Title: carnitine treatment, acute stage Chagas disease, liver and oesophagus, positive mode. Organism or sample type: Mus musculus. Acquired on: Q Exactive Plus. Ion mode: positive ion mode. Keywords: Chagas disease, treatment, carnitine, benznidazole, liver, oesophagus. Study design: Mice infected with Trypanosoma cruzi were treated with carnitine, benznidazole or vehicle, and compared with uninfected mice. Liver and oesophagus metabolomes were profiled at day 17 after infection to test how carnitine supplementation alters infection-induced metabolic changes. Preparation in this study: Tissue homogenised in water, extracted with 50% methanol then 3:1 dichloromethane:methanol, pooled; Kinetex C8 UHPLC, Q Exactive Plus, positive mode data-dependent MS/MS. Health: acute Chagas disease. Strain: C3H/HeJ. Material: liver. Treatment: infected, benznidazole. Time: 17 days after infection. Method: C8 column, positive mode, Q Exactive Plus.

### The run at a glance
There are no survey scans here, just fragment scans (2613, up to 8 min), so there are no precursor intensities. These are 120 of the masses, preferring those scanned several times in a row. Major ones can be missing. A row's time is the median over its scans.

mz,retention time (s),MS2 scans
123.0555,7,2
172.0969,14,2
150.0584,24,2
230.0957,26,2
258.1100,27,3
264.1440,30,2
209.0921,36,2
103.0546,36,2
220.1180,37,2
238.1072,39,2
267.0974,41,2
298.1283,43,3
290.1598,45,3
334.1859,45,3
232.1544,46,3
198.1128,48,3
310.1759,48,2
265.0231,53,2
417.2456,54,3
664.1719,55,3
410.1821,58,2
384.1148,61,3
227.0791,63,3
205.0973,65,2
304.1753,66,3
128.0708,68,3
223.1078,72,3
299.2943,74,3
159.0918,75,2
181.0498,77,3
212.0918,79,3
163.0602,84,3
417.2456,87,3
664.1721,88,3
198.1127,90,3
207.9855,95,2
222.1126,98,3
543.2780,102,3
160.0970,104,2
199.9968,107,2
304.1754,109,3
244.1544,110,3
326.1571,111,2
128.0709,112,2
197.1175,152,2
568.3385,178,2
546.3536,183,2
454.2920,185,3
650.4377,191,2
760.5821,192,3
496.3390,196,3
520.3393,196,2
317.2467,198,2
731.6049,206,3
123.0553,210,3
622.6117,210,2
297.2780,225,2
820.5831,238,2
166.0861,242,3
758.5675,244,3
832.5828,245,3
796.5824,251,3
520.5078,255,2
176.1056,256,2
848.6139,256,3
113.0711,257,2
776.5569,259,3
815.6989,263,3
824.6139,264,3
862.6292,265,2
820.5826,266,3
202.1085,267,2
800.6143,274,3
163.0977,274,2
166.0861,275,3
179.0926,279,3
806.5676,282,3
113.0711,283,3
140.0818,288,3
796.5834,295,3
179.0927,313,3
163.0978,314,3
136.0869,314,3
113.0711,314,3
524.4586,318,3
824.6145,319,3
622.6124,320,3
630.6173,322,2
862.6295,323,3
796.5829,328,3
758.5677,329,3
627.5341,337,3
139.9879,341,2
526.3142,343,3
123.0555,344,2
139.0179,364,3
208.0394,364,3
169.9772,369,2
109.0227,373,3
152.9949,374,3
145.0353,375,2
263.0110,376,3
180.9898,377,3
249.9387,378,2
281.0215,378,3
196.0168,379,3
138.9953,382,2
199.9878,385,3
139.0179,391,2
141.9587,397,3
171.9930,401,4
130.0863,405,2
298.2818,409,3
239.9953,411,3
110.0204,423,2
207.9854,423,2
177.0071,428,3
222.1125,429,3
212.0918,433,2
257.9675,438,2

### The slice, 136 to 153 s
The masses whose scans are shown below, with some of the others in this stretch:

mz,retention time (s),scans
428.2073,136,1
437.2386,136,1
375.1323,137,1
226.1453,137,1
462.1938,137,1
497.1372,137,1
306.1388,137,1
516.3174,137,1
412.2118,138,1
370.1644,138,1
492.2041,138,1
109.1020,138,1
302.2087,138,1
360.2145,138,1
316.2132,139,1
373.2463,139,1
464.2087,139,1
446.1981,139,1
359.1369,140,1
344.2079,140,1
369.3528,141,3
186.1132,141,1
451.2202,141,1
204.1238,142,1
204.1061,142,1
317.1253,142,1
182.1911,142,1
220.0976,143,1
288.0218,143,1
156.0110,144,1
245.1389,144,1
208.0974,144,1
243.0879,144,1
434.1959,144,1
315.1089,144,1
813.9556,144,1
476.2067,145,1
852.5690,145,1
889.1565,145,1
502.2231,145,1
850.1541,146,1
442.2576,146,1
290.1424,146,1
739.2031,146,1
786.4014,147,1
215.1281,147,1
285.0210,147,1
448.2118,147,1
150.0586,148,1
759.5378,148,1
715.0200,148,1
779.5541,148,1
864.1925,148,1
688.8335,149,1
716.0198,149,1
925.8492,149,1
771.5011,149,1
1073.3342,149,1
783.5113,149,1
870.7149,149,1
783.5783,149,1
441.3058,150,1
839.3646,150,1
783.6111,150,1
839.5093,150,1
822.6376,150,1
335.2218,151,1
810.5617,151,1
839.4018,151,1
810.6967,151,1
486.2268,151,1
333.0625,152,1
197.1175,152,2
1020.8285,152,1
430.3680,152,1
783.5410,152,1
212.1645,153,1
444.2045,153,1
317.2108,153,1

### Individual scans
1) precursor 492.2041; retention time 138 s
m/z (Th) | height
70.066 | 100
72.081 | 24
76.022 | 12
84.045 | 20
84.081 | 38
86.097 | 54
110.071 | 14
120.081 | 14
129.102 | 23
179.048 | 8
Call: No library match. No confident formula. Small ions: 120.081 C8H10N+, 86.097 C5H12N+, 84.081 C5H10N+, 84.045 C4H6NO+, 72.081 C4H10N+, 70.066 C4H8N+. Often a marker: 86.097 (leucine or isoleucine immonium), 84.081 (lysine or pipecolate immonium), 84.045 (glutamate or glutamine fragment); isomers are possible.

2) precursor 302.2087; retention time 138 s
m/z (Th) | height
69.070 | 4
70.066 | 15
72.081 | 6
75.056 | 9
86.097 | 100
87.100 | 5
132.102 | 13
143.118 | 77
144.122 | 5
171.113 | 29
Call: C14H28N3O4+; most likely C14H27N3O4 as [M+H]+. No structure assigned.
Candidates for C14H27N3O4 [M+H]+, with the chance of each: 0.17 Gly-Ile-Ile, CCC(C)C(NC(=O)C(NC(=O)CN)C(C)CC)C(=O)O; 0.05 Gly-Leu-Ile, CCC(C)C(NC(=O)C(CC(C)C)NC(=O)CN)C(=O)O; 0.04 Gly-Ile-Leu, CCC(C)C(NC(=O)CN)C(=O)NC(CC(C)C)C(=O)O; 0.74 other
Annotated peaks: 171.113 C8H15N2O2+; 143.118 C7H15N2O+; 132.102 C6H14NO2+; 86.097 C5H12N+; 75.056 C2H7N2O+; 72.081 C4H10N+; 70.066 C4H8N+; 69.070 C5H9+

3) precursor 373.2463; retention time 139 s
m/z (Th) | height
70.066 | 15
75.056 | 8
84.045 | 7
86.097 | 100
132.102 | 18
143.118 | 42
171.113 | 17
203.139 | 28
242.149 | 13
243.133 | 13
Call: C17H33N4O5+; most likely C17H32N4O5 as [M+H]+. No structure assigned.
Annotated peaks: 243.133 C11H19N2O4+; 242.149 C11H20N3O3+; 203.139 C9H19N2O3+; 171.113 C8H15N2O2+; 143.118 C7H15N2O+; 132.102 C6H14NO2+; 86.097 C5H12N+; 84.045 C4H6NO+; 75.056 C2H7N2O+; 70.066 C4H8N+

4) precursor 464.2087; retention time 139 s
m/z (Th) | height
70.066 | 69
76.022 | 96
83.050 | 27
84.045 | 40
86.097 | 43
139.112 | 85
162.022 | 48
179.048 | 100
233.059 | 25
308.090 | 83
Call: Tentative: 4-hydroxynonenal glutathione (C19H33N3O8S, [M+H]+), CCCCCC(O)C(CC=O)SCC(NC(=O)CCC(N)C(=O)O)C(=O)NCC(=O)O, or a close isomer. Compound class: Organic acids and derivatives / Carboxylic acids and derivatives.
Annotated peaks: 308.090 C10H18N3O6S+; 233.059 C8H13N2O4S+; 179.048 C5H11N2O3S+; 162.022 C5H8NO3S+; 139.112 C9H15O+; 86.097 C5H12N+; 84.045 C4H6NO+; 83.050 C5H7O+; 76.022 C2H6NS+

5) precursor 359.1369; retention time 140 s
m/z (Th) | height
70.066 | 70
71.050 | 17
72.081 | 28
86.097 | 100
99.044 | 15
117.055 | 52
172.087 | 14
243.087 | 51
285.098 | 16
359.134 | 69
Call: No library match. No confident formula. Small ions: 172.087 C10H10N3+, 117.055 C5H9O3+, 99.044 C5H7O2+, 86.097 C5H12N+, 72.081 C4H10N+, 71.050 C4H7O+, 70.066 C4H8N+. Often a marker: 86.097 (leucine or isoleucine immonium), 70.066 (proline immonium); isomers are possible.

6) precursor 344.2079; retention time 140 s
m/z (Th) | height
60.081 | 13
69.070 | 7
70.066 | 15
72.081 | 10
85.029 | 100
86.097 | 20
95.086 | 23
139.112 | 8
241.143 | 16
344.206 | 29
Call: Fragments are those of a acylcarnitine. Mass fits CAR 10:2;O2, C17H29NO6, as [M+H]+.
Annotated peaks: 344.206 C17H30NO6+ (precursor); 241.143 C13H21O4+; 139.112 C9H15O+; 95.086 C7H11+; 86.097 C5H12N+; 85.029 C4H5O2+; 72.081 C4H10N+; 70.066 C4H8N+; 69.070 C5H9+; 60.081 C3H10N+

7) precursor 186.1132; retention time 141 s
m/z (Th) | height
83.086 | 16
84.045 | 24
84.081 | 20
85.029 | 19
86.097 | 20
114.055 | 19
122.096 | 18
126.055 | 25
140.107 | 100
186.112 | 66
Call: The ion is C9H16NO3+. Likely class: Carboxylic acids and derivatives.
Annotated peaks: 186.112 C9H16NO3+ (precursor); 140.107 C8H14NO+; 126.055 C6H8NO2+; 122.096 C8H12N+; 114.055 C5H8NO2+; 86.097 C5H12N+; 85.029 C4H5O2+; 84.081 C5H10N+; 84.045 C4H6NO+; 83.086 C6H11+

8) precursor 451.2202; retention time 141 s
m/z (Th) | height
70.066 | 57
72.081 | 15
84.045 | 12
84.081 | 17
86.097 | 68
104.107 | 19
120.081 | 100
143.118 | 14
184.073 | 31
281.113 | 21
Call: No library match. No confident formula. Small ions: 120.081 C8H10N+, 104.107 C5H14NO+, 86.097 C5H12N+, 84.081 C5H10N+, 84.045 C4H6NO+, 72.081 C4H10N+, 70.066 C4H8N+. Often a marker: 120.081 (phenylalanine immonium), 104.107 (choline), 84.081 (lysine or pipecolate immonium); isomers are possible.

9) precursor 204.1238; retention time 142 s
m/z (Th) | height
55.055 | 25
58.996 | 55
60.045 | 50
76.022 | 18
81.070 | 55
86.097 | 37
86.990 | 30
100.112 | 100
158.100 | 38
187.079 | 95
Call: Tentative composition C9H18NO4+.
Annotated peaks: 100.112 C6H14N+; 86.097 C5H12N+; 81.070 C6H9+; 60.045 C2H6NO+; 55.055 C4H7+

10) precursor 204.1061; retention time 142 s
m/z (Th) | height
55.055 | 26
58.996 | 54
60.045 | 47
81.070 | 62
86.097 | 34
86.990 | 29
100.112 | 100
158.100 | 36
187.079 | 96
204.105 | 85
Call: C9H18NO2S+; most likely C9H17NO2S as [M+H]+. No structure assigned. Likely class: Carboxylic acids and derivatives.
Candidates for C9H17NO2S [M+H]+, with the chance of each: 0.27 2-pentyl-1,3-thiazolidine-4-carboxylic acid, CCCCCC1NC(C(=O)O)CS1; 0.12 2-pentan-2-yl-1,3-thiazolidine-4-carboxylic acid, CCCC(C)C1NC(C(=O)O)CS1; 0.04 CC(C)CCC1NC(C(=O)O)CS1 (in silico); 0.03 CCC(C)CC1NC(C(=O)O)CS1 (in silico); 0.54 other
Annotated peaks: 204.105 C9H18NO2S+ (precursor); 187.079 C9H15O2S+; 158.100 C8H16NS+; 100.112 C6H14N+; 86.990 C3H3OS+; 86.097 C5H12N+; 81.070 C6H9+; 60.045 C2H6NO+; 58.996 C2H3S+; 55.055 C4H7+

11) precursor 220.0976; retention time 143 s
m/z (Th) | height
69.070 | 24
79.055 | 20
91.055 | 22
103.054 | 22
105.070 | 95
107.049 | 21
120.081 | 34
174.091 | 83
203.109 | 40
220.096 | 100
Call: The ion is C12H14NO3+. Likely class: Carboxylic acids and derivatives.
Annotated peaks: 220.096 C12H14NO3+ (precursor); 174.091 C11H12NO+; 120.081 C8H10N+; 107.049 C7H7O+; 105.070 C8H9+; 103.054 C8H7+; 91.055 C7H7+; 79.055 C6H7+; 69.070 C5H9+

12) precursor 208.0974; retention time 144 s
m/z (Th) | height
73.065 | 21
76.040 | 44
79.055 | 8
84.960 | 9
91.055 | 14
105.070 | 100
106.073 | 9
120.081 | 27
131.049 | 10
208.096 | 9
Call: C11H14NO3+; most likely C11H13NO3 as [M+H]+. No structure assigned.
Annotated peaks: 208.096 C11H14NO3+ (precursor); 131.049 C9H7O+; 120.081 C8H10N+; 105.070 C8H9+; 91.055 C7H7+; 79.055 C6H7+; 76.040 C2H6NO2+; 73.065 C4H9O+

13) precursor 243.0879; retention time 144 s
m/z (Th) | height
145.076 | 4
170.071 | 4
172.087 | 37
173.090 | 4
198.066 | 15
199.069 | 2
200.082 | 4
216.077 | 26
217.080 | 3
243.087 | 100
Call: Putatively lumichrome (C12H10N4O2, [M+H]+): c1(C)cc2nc3[nH]c(=O)[nH]c(=O)c3nc2cc1C. Class: Organoheterocyclic compounds > Pteridines and derivatives.
Annotated peaks: 243.087 C12H11N4O2+ (precursor); 216.077 C11H10N3O2+; 200.082 C11H10N3O+; 198.066 C11H8N3O+; 172.087 C10H10N3+; 170.071 C10H8N3+; 145.076 C9H9N2+

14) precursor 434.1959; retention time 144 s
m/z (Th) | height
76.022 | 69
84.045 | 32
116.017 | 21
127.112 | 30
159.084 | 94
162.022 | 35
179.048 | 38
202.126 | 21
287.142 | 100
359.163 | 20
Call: C18H32N3O7S+; most likely C18H31N3O7S as [M+H]+. No structure assigned. Likely class: Carboxylic acids and derivatives.
Candidates for C18H31N3O7S [M+H]+, with the chance of each: 0.21 CCCCCC(=O)CCSCC(NC(=O)CCC(N)C(=O)O)C(=O)NCC(=O)O (in silico); 0.79 other
Annotated peaks: 359.163 C16H27N2O5S+; 287.142 C13H23N2O3S+; 202.126 C10H20NOS+; 179.048 C5H11N2O3S+; 162.022 C5H8NO3S+; 159.084 C8H15OS+; 127.112 C8H15O+; 116.017 C4H6NOS+; 84.045 C4H6NO+; 76.022 C2H6NS+

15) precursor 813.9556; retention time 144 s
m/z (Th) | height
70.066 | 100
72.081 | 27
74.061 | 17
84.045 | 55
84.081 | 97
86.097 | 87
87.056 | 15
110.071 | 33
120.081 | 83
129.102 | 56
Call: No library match. No confident formula. Small ions: 120.081 C8H10N+, 87.056 C3H7N2O+, 86.097 C5H12N+, 84.081 C5H10N+, 84.045 C4H6NO+, 74.061 C3H8NO+, 72.081 C4H10N+, 70.066 C4H8N+. Often a marker: 120.081 (phenylalanine immonium), 86.097 (leucine or isoleucine immonium), 84.081 (lysine or pipecolate immonium); isomers are possible.

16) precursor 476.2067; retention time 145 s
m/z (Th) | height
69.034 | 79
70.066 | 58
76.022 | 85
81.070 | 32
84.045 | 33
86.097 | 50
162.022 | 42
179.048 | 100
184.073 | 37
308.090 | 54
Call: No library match. No confident formula. Small ions: 86.097 C5H12N+, 84.045 C4H6NO+, 81.070 C6H9+, 70.066 C4H8N+, 69.034 C4H5O+. Often a marker: 84.045 (glutamate or glutamine fragment), 70.066 (proline immonium); isomers are possible.

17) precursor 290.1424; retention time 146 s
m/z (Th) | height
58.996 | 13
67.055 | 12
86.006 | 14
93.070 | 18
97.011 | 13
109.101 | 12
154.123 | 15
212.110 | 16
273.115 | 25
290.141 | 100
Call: C13H24NO4S+; most likely C13H23NO4S as [M+H]+. No structure assigned. Likely class: Carboxylic acids and derivatives.
Candidates for C13H23NO4S [M+H]+, with the chance of each: 0.19 COC(=O)CCCCCCCC1NC(C(=O)O)CS1 (in silico); 0.81 other
Annotated peaks: 290.141 C13H24NO4S+ (precursor); 273.115 C13H21O4S+; 212.110 C11H18NOS+; 154.123 C9H16NO+; 109.101 C8H13+; 97.011 C5H5S+; 93.070 C7H9+; 86.006 C3H4NS+; 67.055 C5H7+; 58.996 C2H3S+

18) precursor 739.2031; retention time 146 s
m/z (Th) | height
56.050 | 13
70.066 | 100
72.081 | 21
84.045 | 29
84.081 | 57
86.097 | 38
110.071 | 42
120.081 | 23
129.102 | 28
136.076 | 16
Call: Formula C23H38N4O23 ([M+H]+), rings plus double bonds: 7. No structure assigned.
Annotated peaks: 136.076 C8H10NO+; 129.102 C6H13N2O+; 120.081 C8H10N+; 110.071 C5H8N3+; 86.097 C5H12N+; 84.081 C5H10N+; 84.045 C4H6NO+; 72.081 C4H10N+; 70.066 C4H8N+; 56.050 C3H6N+

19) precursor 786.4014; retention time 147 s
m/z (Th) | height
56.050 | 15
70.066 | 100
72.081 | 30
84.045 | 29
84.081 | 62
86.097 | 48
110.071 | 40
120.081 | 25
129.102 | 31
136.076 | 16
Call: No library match. No confident formula. Small ions: 120.081 C8H10N+, 86.097 C5H12N+, 84.081 C5H10N+, 84.045 C4H6NO+, 72.081 C4H10N+, 70.066 C4H8N+, 56.050 C3H6N+. Often a marker: 120.081 (phenylalanine immonium), 86.097 (leucine or isoleucine immonium), 84.081 (lysine or pipecolate immonium); isomers are possible.

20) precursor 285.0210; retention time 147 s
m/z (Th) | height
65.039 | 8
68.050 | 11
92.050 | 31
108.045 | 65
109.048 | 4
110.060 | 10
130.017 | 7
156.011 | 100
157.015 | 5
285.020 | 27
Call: Neutral formula C10H9ClN4O2S ([M+H]+); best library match Sulfachloropyridazine, SMILES Nc1ccc(S(=O)(=O)Nc2ccc(Cl)nn2)cc1. The isomer Sulfaclozine (Nc1ccc(S(=O)(=O)Nc2cncc(Cl)n2)cc1) fits about as well. Belongs to Benzenoids / Benzene and substituted derivatives.
Annotated peaks: 285.020 C10H10ClN4O2S+ (precursor); 156.011 C6H6NO2S+; 130.017 C4H5ClN3+; 110.060 C6H8NO+; 108.045 C6H6NO+; 92.050 C6H6N+; 68.050 C4H6N+; 65.039 C5H5+

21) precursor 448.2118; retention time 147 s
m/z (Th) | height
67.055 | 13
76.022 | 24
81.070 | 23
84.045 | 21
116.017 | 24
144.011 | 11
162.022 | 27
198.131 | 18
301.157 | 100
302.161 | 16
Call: C19H34N3O7S+; most likely C19H33N3O7S as [M+H]+. No structure assigned. Likely class: Carboxylic acids and derivatives. A better scan would help confirm this.
Candidates for C19H33N3O7S [M+H]+, with the chance of each: 0.34 CCCCCCC(CC=O)SCC(NC(=O)CCC(N)C(=O)O)C(=O)NCC(=O)O; 0.03 CCCCCCCC(C=O)SCC(NC(=O)CCC(N)C(=O)O)C(=O)NCC(=O)O (in silico); 0.63 other
Annotated peaks: 301.157 C14H25N2O3S+; 198.131 C11H20NS+; 162.022 C5H8NO3S+; 144.011 C5H6NO2S+; 116.017 C4H6NOS+; 84.045 C4H6NO+; 81.070 C6H9+; 76.022 C2H6NS+; 67.055 C5H7+

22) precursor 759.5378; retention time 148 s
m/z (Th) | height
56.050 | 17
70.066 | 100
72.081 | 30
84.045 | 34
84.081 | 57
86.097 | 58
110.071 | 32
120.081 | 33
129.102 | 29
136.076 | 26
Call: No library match. No confident formula. Small ions: 120.081 C8H10N+, 86.097 C5H12N+, 84.081 C5H10N+, 84.045 C4H6NO+, 72.081 C4H10N+, 70.066 C4H8N+, 56.050 C3H6N+. Often a marker: 120.081 (phenylalanine immonium), 86.097 (leucine or isoleucine immonium), 84.081 (lysine or pipecolate immonium); isomers are possible.

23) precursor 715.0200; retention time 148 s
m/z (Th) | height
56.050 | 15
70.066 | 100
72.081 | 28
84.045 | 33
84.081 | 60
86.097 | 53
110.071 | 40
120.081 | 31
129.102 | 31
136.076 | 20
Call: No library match. No confident formula. Small ions: 120.081 C8H10N+, 86.097 C5H12N+, 84.081 C5H10N+, 84.045 C4H6NO+, 72.081 C4H10N+, 70.066 C4H8N+, 56.050 C3H6N+. Often a marker: 120.081 (phenylalanine immonium), 86.097 (leucine or isoleucine immonium), 84.081 (lysine or pipecolate immonium); isomers are possible.

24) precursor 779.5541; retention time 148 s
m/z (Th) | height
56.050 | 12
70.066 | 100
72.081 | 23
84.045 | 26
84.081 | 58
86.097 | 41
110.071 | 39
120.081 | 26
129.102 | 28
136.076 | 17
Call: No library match. No confident formula. Small ions: 120.081 C8H10N+, 86.097 C5H12N+, 84.081 C5H10N+, 84.045 C4H6NO+, 72.081 C4H10N+, 70.066 C4H8N+, 56.050 C3H6N+. Often a marker: 120.081 (phenylalanine immonium), 86.097 (leucine or isoleucine immonium), 84.081 (lysine or pipecolate immonium); isomers are possible.

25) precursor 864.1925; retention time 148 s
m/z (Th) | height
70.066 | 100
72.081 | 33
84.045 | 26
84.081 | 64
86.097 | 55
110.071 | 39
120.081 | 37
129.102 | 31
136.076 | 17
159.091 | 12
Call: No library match. No confident formula. Small ions: 159.091 C10H11N2+, 120.081 C8H10N+, 86.097 C5H12N+, 84.081 C5H10N+, 84.045 C4H6NO+, 72.081 C4H10N+, 70.066 C4H8N+. Often a marker: 120.081 (phenylalanine immonium), 86.097 (leucine or isoleucine immonium), 84.081 (lysine or pipecolate immonium); isomers are possible.

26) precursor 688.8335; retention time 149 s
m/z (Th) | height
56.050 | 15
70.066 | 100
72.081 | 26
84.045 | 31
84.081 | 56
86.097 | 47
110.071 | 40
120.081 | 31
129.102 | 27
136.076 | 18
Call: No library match. No confident formula. Small ions: 120.081 C8H10N+, 86.097 C5H12N+, 84.081 C5H10N+, 84.045 C4H6NO+, 72.081 C4H10N+, 70.066 C4H8N+, 56.050 C3H6N+. Often a marker: 120.081 (phenylalanine immonium), 86.097 (leucine or isoleucine immonium), 84.081 (lysine or pipecolate immonium); isomers are possible.

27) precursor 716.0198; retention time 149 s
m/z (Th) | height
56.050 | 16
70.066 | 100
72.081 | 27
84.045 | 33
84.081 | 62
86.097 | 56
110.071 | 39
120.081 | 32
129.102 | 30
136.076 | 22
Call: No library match. No confident formula. Small ions: 120.081 C8H10N+, 86.097 C5H12N+, 84.081 C5H10N+, 84.045 C4H6NO+, 72.081 C4H10N+, 70.066 C4H8N+, 56.050 C3H6N+. Often a marker: 120.081 (phenylalanine immonium), 86.097 (leucine or isoleucine immonium), 84.081 (lysine or pipecolate immonium); isomers are possible.

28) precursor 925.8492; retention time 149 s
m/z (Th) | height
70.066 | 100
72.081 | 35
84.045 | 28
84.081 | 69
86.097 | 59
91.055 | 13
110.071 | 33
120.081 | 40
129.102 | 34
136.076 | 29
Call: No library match. No confident formula. Small ions: 120.081 C8H10N+, 91.055 C7H7+, 86.097 C5H12N+, 84.081 C5H10N+, 84.045 C4H6NO+, 72.081 C4H10N+, 70.066 C4H8N+. Often a marker: 120.081 (phenylalanine immonium), 86.097 (leucine or isoleucine immonium), 84.081 (lysine or pipecolate immonium); isomers are possible.

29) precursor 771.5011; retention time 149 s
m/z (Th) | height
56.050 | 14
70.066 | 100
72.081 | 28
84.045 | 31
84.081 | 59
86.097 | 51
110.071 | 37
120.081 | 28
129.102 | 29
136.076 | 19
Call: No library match. No confident formula. Small ions: 120.081 C8H10N+, 86.097 C5H12N+, 84.081 C5H10N+, 84.045 C4H6NO+, 72.081 C4H10N+, 70.066 C4H8N+, 56.050 C3H6N+. Often a marker: 120.081 (phenylalanine immonium), 86.097 (leucine or isoleucine immonium), 84.081 (lysine or pipecolate immonium); isomers are possible.

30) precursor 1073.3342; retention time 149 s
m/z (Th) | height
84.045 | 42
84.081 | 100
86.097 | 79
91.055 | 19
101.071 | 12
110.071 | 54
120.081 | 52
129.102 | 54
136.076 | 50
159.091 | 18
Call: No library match. No confident formula. Small ions: 159.091 C10H11N2+, 120.081 C8H10N+, 101.071 C4H9N2O+, 91.055 C7H7+, 86.097 C5H12N+, 84.081 C5H10N+, 84.045 C4H6NO+. Often a marker: 159.091 (tryptophan immonium), 120.081 (phenylalanine immonium), 91.055 (benzyl or tropylium); isomers are possible.

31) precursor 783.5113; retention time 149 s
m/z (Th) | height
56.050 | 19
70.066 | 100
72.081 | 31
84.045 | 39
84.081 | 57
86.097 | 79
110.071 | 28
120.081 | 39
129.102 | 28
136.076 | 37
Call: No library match. No confident formula. Small ions: 120.081 C8H10N+, 86.097 C5H12N+, 84.081 C5H10N+, 84.045 C4H6NO+, 72.081 C4H10N+, 70.066 C4H8N+, 56.050 C3H6N+. Often a marker: 120.081 (phenylalanine immonium), 86.097 (leucine or isoleucine immonium), 84.081 (lysine or pipecolate immonium); isomers are possible.

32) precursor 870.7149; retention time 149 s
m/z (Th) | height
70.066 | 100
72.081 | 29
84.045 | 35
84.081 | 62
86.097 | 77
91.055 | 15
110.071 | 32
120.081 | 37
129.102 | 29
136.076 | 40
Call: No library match. No confident formula. Small ions: 120.081 C8H10N+, 91.055 C7H7+, 86.097 C5H12N+, 84.081 C5H10N+, 84.045 C4H6NO+, 72.081 C4H10N+, 70.066 C4H8N+. Often a marker: 120.081 (phenylalanine immonium), 91.055 (benzyl or tropylium), 86.097 (leucine or isoleucine immonium); isomers are possible.

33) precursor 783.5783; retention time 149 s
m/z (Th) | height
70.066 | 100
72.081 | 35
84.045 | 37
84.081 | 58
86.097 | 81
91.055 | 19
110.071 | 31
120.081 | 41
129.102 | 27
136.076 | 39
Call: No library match. No confident formula. Small ions: 120.081 C8H10N+, 91.055 C7H7+, 86.097 C5H12N+, 84.081 C5H10N+, 84.045 C4H6NO+, 72.081 C4H10N+, 70.066 C4H8N+. Often a marker: 120.081 (phenylalanine immonium), 91.055 (benzyl or tropylium), 86.097 (leucine or isoleucine immonium); isomers are possible.

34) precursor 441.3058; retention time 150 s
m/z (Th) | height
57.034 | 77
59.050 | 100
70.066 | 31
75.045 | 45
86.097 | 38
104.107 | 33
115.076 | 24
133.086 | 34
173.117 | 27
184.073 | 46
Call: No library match. No confident formula. Small ions: 104.107 C5H14NO+, 86.097 C5H12N+, 75.045 C3H7O2+, 70.066 C4H8N+, 59.050 C3H7O+, 57.034 C3H5O+. Often a marker: 104.107 (choline), 70.066 (proline immonium); isomers are possible.

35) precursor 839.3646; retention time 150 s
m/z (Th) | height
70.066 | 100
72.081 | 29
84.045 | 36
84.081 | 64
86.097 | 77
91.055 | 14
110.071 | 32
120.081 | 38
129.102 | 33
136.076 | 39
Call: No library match. No confident formula. Small ions: 120.081 C8H10N+, 91.055 C7H7+, 86.097 C5H12N+, 84.081 C5H10N+, 84.045 C4H6NO+, 72.081 C4H10N+, 70.066 C4H8N+. Often a marker: 120.081 (phenylalanine immonium), 86.097 (leucine or isoleucine immonium), 84.081 (lysine or pipecolate immonium); isomers are possible.

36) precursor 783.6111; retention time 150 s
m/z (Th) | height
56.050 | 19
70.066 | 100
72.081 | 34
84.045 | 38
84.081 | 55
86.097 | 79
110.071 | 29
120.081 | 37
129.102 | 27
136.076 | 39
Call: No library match. No confident formula. Small ions: 120.081 C8H10N+, 86.097 C5H12N+, 84.081 C5H10N+, 84.045 C4H6NO+, 72.081 C4H10N+, 70.066 C4H8N+, 56.050 C3H6N+. Often a marker: 120.081 (phenylalanine immonium), 86.097 (leucine or isoleucine immonium), 84.081 (lysine or pipecolate immonium); isomers are possible.

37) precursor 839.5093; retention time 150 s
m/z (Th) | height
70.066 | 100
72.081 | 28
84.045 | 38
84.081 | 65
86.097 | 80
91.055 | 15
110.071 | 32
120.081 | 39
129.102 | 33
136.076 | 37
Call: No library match. No confident formula. Small ions: 120.081 C8H10N+, 91.055 C7H7+, 86.097 C5H12N+, 84.081 C5H10N+, 84.045 C4H6NO+, 72.081 C4H10N+, 70.066 C4H8N+. Often a marker: 120.081 (phenylalanine immonium), 91.055 (benzyl or tropylium), 86.097 (leucine or isoleucine immonium); isomers are possible.

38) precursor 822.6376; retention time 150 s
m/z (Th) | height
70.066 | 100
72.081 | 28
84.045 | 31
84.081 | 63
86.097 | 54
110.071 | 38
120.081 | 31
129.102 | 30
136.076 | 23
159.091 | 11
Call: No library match. No confident formula. Small ions: 159.091 C10H11N2+, 120.081 C8H10N+, 86.097 C5H12N+, 84.081 C5H10N+, 84.045 C4H6NO+, 72.081 C4H10N+, 70.066 C4H8N+. Often a marker: 120.081 (phenylalanine immonium), 86.097 (leucine or isoleucine immonium), 84.081 (lysine or pipecolate immonium); isomers are possible.

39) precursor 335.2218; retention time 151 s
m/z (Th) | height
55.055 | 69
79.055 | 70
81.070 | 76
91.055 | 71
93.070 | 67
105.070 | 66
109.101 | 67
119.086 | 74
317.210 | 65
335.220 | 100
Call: C20H31O4+; most likely C20H30O4 as [M+H]+. No structure assigned.
Annotated peaks: 335.220 C20H31O4+ (precursor); 317.210 C20H29O3+; 119.086 C9H11+; 109.101 C8H13+; 105.070 C8H9+; 93.070 C7H9+; 91.055 C7H7+; 81.070 C6H9+; 79.055 C6H7+; 55.055 C4H7+

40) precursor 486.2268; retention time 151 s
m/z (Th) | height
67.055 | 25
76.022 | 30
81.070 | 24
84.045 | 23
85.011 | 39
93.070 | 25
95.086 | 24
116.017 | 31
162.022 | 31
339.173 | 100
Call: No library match. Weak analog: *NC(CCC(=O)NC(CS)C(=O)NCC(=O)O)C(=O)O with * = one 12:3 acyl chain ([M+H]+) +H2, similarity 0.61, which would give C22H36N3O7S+. Ranked ion formulas (unconfirmed): C18H42NNaO8PS+ 0.68; C22H36N3O7S+ 0.11. Assuming C18H42NNaO8PS+: assigned product ions: 162.022 C5H8NO3S+, 116.017 C4H6NOS+, 95.086 C7H11+, 93.070 C7H9+, 85.011 C4H5S+, 84.045 C4H6NO+, 81.070 C6H9+, 76.022 C2H6NS+, 67.055 C5H7+.

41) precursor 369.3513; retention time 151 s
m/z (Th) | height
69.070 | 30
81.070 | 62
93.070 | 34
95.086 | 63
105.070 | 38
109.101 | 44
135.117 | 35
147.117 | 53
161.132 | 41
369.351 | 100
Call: Formula only (level 4): ion C27H45+; adduct uncertain.
Annotated peaks: 369.351 C27H45+ (precursor); 161.132 C12H17+; 147.117 C11H15+; 135.117 C10H15+; 109.101 C8H13+; 105.070 C8H9+; 95.086 C7H11+; 93.070 C7H9+; 81.070 C6H9+; 69.070 C5H9+

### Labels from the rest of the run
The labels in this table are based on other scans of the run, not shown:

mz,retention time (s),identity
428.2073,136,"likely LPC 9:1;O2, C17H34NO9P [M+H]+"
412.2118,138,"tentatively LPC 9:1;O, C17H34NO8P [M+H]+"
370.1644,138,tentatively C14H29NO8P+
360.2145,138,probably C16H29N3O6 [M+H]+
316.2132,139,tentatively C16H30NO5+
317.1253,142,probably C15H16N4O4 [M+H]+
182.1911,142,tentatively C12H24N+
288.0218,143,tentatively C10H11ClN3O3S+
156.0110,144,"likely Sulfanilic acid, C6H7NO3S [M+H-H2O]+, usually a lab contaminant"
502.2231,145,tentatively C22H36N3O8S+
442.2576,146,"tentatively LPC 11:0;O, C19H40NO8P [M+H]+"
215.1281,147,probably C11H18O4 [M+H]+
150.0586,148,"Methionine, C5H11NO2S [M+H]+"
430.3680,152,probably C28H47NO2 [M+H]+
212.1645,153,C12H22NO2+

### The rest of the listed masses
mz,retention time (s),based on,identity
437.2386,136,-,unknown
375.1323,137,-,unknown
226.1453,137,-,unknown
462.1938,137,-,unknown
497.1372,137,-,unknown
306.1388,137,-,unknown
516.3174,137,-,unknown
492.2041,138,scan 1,unknown
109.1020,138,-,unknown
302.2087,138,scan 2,probably C14H27N3O4 [M+H]+
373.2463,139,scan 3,probably C17H32N4O5 [M+H]+
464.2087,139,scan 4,"tentatively 4-hydroxynonenal glutathione or an isomer, C19H33N3O8S [M+H]+"
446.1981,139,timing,probably [M+H-H2O]+ of the molecule that gives 464.2087 (tentatively 4-hydroxynonenal glutathione or an isomer)
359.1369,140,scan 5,unknown
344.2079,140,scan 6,"CAR 10:2;O2, C17H29NO6 [M+H]+"
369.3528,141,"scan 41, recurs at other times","C27H45+ (perhaps background, or a peak's tail)"
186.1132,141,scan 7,C9H16NO3+
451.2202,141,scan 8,unknown
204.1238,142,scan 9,tentatively C9H18NO4+
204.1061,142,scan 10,probably C9H17NO2S [M+H]+
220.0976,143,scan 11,C12H14NO3+
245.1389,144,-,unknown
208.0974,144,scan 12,probably C11H13NO3 [M+H]+
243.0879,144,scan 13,"putatively lumichrome, C12H10N4O2 [M+H]+"
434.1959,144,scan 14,probably C18H31N3O7S [M+H]+
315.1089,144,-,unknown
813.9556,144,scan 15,unknown
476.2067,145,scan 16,unknown
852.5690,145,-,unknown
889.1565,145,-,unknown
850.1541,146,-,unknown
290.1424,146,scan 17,probably C13H23NO4S [M+H]+
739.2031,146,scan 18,probably C23H38N4O23 [M+H]+
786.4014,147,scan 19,unknown
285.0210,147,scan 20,"putatively Sulfachloropyridazine or an isomer, C10H9ClN4O2S [M+H]+, often an added standard"
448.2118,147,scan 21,probably C19H33N3O7S [M+H]+
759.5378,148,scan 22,unknown
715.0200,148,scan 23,unknown
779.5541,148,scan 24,unknown
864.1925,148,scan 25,unknown
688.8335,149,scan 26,unknown
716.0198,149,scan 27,unknown
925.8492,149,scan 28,unknown
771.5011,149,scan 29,unknown
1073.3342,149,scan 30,unknown
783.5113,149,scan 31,unknown
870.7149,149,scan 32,unknown
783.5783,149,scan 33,unknown
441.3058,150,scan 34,unknown
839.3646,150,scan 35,unknown
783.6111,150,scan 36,unknown
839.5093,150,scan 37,unknown
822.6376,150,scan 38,unknown
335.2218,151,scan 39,probably C20H30O4 [M+H]+
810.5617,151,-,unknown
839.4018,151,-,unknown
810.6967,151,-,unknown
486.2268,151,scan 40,unknown
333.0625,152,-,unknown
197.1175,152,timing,probably [M+H-H2O]+ of the molecule that gives 215.1281 (C11H18O4)
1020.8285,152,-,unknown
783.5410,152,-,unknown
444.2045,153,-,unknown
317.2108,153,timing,probably [M+H-H2O]+ of the molecule that gives 335.2218 (C20H30O4)

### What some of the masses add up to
- At 139 s, 2 masses probably come from one molecule, tentatively 4-hydroxynonenal glutathione or an isomer (C19H33N3O8S): 464.2087 [M+H]+ and 446.1981 [M+H-H2O]+.
- At 147 s, 2 masses probably come from one molecule, C11H18O4: 215.1281 [M+H]+ and 197.1175 [M+H-H2O]+.
- At 151 s, 2 masses probably come from one molecule, C20H30O4: 335.2218 [M+H]+ and 317.2108 [M+H-H2O]+.